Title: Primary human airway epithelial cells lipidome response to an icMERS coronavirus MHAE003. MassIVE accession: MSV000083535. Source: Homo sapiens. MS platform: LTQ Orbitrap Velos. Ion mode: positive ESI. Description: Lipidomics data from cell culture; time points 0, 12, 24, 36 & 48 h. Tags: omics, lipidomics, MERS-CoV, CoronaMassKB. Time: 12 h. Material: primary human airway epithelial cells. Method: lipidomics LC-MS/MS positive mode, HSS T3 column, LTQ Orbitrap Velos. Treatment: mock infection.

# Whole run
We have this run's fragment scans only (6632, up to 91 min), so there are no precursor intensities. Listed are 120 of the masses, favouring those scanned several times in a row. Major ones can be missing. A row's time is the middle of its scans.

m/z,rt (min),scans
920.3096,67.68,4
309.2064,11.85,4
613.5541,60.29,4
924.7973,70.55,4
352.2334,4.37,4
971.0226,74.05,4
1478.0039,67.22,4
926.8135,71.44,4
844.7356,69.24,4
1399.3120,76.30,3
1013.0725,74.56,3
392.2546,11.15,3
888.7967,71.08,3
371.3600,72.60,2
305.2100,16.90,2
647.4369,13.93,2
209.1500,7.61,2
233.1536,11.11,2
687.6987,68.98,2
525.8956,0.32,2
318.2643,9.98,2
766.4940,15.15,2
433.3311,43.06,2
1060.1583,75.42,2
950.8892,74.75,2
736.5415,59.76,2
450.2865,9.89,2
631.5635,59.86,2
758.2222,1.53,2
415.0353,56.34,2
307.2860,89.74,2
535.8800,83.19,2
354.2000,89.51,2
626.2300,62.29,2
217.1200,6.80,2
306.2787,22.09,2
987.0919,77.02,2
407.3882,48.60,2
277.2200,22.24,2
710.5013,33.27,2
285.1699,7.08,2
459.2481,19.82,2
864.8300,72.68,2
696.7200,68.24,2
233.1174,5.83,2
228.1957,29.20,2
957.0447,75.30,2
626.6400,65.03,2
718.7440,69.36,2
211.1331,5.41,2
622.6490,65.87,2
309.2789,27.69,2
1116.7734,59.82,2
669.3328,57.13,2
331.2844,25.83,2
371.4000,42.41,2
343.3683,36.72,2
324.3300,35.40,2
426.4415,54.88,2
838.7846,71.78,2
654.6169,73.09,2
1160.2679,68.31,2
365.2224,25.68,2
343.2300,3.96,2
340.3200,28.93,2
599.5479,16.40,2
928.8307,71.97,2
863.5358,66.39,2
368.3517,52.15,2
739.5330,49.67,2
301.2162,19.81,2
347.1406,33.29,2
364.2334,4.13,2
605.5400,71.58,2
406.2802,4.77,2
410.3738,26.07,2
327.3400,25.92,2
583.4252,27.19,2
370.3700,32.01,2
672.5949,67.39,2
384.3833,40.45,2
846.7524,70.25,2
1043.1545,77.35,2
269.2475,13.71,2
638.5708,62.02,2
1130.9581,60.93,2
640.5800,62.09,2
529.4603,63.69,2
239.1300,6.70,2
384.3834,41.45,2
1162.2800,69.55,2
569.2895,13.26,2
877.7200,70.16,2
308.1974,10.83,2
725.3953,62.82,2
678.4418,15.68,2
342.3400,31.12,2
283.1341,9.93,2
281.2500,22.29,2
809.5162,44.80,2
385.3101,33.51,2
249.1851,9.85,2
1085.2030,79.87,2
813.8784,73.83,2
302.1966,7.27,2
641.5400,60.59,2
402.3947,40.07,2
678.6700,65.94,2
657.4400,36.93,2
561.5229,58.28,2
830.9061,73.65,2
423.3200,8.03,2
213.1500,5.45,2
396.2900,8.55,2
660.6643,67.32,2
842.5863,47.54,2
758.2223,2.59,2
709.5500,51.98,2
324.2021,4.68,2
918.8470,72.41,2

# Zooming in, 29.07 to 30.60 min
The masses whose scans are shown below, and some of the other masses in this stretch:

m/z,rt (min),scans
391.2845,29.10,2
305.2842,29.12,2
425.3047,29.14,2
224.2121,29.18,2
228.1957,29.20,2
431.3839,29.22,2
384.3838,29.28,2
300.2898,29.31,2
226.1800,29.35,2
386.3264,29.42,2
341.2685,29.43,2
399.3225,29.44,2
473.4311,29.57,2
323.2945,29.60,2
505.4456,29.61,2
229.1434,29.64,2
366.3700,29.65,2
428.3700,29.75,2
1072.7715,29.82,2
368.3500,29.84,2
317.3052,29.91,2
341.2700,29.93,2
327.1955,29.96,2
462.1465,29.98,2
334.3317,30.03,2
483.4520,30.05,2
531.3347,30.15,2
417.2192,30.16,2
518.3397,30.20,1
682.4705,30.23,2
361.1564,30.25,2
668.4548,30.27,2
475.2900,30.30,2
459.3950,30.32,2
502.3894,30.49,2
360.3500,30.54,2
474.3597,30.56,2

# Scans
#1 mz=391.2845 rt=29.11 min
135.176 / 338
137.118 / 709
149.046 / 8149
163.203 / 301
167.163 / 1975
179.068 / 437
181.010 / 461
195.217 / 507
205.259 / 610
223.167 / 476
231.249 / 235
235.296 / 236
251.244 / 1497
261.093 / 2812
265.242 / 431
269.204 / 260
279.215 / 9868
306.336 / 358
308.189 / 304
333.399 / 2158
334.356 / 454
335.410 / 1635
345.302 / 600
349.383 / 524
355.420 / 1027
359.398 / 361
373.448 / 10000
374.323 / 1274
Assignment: Ion formula probably C24H39O4+. This scan alone may not settle the call. Much of the strong signal is not assigned to this ion.

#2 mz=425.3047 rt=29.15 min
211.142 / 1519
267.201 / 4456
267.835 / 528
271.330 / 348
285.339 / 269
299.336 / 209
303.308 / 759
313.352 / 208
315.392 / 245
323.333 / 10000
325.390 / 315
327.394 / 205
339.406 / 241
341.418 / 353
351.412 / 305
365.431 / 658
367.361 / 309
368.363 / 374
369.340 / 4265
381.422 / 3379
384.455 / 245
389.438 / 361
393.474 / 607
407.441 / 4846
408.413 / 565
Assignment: Ion formula probably C28H41O3+. This scan alone may not settle the call. Much of the strong signal is not assigned to this ion.

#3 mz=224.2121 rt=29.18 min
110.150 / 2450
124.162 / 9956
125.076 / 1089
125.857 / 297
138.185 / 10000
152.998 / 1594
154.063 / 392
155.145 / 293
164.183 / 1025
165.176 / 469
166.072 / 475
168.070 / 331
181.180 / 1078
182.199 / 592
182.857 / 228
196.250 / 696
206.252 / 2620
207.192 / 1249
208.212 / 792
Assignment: The ion is C13H26N3+. This scan alone may not settle the call. Much of the strong signal is not assigned to this ion.

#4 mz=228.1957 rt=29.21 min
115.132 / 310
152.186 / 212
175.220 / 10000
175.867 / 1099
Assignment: The ion is C13H26NO2+. Much of the strong signal is not assigned to this ion.

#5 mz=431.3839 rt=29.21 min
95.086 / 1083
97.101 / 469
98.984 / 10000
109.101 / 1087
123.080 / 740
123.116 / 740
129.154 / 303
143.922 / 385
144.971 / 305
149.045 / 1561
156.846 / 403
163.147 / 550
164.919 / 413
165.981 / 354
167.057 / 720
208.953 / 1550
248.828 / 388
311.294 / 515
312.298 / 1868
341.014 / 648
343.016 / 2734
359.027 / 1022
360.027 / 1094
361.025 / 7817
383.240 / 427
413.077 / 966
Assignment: Fragments with one fitting formula: 123.116 C9H15+, 109.101 C8H13+, 95.086 C7H11+. No formula scored well. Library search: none.

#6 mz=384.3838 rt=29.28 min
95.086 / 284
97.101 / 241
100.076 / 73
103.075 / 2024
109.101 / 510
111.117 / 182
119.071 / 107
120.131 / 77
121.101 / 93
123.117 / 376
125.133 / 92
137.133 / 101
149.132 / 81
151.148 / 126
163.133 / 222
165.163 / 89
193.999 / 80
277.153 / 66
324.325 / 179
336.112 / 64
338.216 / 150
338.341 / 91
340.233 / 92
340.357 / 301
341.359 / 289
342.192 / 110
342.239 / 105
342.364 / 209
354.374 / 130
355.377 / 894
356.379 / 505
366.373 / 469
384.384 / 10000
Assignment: Ion formula probably C24H50NO2+.
Chance of each structure for C24H49NO2 [M+H]+:
  5% NAE 22:0, CCCCCCCCCCCCCCCCCCCCCC(=O)NCCO
  95% something else
Fragment ions:
  384.384 precursor
  366.373 C24H48NO+ loss of H2O
  354.374 C23H48NO+ loss of CH2O
  340.357 C22H46NO+ loss of C2H4O
  338.341 C22H44NO+ loss of C2H6O
  324.325 C21H42NO+ loss of C3H8O
  151.148 C11H19+
  149.132 C11H17+
  137.133 C10H17+
  125.133 C9H17+
  123.117 C9H15+
  121.101 C9H13+
  111.117 C8H15+
  109.101 C8H13+
  103.075 C5H11O2+
  97.101 C7H13+
  95.086 C7H11+

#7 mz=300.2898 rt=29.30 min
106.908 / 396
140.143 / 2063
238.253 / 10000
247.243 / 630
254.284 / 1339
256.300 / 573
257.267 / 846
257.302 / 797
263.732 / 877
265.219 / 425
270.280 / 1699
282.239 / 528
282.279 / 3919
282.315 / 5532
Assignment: Ion formula probably C18H38NO2+.
Chance of each structure for C18H37NO2 [M+H]+:
  14% 2-[2-hydroxyethyl(tetradec-1-enyl)amino]ethanol, CCCCCCCCCCCCC=CN(CCO)CCO
  86% something else
Fragment ions:
  282.279 C18H36NO+ loss of H2O
  270.280 C17H36NO+ loss of CH2O
  256.300 C17H38N+ loss of CO2
  254.284 C17H36N+ loss of CH2O2
  247.243 C18H31+ loss of 2 H2O + NH3
  238.253 C16H32N+ loss of C2H6O2
  140.143 C9H18N+

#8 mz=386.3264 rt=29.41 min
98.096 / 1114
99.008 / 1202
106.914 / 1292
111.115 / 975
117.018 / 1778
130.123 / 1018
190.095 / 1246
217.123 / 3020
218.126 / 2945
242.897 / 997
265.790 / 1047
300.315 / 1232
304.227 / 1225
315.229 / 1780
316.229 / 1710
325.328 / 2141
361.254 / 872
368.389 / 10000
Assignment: Ion formula probably C22H44NO4+. This scan alone may not settle the call.

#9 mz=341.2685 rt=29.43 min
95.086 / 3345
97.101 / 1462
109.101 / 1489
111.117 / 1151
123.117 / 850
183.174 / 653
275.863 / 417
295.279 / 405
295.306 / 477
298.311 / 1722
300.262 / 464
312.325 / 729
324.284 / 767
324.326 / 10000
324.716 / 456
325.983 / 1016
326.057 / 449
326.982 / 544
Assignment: Ion formula probably C20H37O4+. This spectrum alone may not be enough to confirm it.

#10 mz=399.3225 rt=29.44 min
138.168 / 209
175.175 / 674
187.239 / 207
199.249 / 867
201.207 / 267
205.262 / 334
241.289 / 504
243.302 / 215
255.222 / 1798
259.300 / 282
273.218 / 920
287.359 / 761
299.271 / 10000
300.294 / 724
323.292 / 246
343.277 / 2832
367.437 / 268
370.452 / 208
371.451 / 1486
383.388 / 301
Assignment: Ion formula probably C27H43O2+. This scan alone may not settle the call.
Fragment ions:
  299.271 C22H35+
  241.289 C17H37+

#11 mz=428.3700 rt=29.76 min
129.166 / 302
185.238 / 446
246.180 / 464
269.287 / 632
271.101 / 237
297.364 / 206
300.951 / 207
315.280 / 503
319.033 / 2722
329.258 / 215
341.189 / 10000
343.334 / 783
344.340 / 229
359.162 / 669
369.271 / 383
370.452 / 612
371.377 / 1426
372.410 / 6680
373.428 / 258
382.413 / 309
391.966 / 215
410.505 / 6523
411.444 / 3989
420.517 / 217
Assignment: Ion formula probably C25H50NO4+. This scan alone may not settle the call. Much of the strong signal is not assigned to this ion.

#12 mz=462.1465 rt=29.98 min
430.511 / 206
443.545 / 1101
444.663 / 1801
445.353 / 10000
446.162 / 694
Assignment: Ion formula probably C22H30ClNNaO4S+. This scan alone may not settle the call. Much of the strong signal is not assigned to this ion.

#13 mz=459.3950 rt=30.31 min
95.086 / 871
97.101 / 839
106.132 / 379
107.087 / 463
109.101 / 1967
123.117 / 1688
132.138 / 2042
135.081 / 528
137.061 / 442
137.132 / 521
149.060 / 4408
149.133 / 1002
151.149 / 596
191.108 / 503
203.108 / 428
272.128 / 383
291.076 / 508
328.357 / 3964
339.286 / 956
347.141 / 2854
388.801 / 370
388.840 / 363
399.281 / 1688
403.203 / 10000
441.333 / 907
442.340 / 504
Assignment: Fragments with one fitting formula: 151.149 C11H19+, 149.133 C11H17+, 132.138 C7H18NO+, 123.117 C9H15+, 109.101 C8H13+, 97.101 C7H13+, 95.086 C7H11+. No formula scored well. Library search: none.

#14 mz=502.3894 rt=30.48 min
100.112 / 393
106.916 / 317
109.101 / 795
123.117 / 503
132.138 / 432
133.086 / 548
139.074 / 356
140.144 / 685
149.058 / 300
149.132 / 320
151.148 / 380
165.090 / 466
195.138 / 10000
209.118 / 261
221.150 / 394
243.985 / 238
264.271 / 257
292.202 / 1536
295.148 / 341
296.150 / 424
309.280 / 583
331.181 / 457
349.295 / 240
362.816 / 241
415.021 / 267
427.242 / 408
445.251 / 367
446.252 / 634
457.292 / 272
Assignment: Tentative formulas, best first: C31H52NO4+, score 0.61. If C31H52NO4+: fragment formulas: 309.280 C20H37O2+, 195.138 C12H19O2+, 165.090 C10H13O2+, 140.144 C9H18N+, 132.138 C7H18NO+, 123.117 C9H15+, 109.101 C8H13+. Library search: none.

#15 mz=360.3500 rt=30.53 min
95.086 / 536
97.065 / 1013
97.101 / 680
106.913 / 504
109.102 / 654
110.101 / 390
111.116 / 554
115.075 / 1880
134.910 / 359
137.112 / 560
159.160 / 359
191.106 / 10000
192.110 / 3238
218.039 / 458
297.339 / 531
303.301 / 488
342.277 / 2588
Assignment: Fragments with one fitting formula: 111.116 C8H15+, 109.102 C8H13+, 97.101 C7H13+, 95.086 C7H11+. No formula scored well. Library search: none.

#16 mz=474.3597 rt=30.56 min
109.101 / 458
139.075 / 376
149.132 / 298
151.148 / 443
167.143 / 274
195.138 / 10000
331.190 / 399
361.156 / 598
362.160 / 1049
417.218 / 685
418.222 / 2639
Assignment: C29H48NO4+; most likely C29H44O4 as [M+NH4]+. No structure assigned.
Fragment ions:
  195.138 C12H19O2+
  151.148 C11H19+
  109.101 C8H13+

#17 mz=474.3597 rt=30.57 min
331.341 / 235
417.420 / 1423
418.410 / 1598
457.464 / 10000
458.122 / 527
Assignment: Ion formula probably C26H52NO4S+. Much of the strong signal is not assigned to this ion.

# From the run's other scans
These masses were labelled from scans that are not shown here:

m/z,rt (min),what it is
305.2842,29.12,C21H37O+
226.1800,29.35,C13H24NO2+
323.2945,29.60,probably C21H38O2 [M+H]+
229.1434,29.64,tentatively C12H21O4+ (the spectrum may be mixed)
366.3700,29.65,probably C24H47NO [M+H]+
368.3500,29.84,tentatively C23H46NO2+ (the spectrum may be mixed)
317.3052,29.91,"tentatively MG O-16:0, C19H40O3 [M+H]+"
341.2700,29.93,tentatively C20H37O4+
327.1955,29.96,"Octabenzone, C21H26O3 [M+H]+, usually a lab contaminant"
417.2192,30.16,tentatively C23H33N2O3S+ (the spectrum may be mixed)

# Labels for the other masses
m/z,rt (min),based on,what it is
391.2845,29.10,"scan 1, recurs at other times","tentatively C24H39O4+ (the spectrum may be mixed) (perhaps background, or a peak's tail)"
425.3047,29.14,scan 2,tentatively C28H41O3+ (the spectrum may be mixed)
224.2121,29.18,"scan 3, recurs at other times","probably C13H26N3+ (the spectrum may be mixed) (perhaps background, or a peak's tail)"
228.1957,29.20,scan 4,probably C13H26NO2+ (the spectrum may be mixed)
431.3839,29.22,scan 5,no label
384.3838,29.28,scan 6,tentatively C24H50NO2+
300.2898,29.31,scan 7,tentatively C18H38NO2+
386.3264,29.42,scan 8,tentatively C22H44NO4+
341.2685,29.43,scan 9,tentatively C20H37O4+
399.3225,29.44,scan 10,tentatively C27H43O2+
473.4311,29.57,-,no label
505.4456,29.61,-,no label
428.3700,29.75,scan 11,tentatively C25H50NO4+ (the spectrum may be mixed)
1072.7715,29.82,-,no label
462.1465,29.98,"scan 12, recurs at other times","tentatively C22H30ClNNaO4S+ (the spectrum may be mixed) (perhaps background, or a peak's tail)"
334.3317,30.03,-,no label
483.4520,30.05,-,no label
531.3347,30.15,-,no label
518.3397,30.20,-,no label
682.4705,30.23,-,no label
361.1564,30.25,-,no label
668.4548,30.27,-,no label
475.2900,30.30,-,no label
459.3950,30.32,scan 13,no label
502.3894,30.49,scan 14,no label
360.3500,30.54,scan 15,no label
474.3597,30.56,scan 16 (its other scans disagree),probably C29H44O4 [M+NH4]+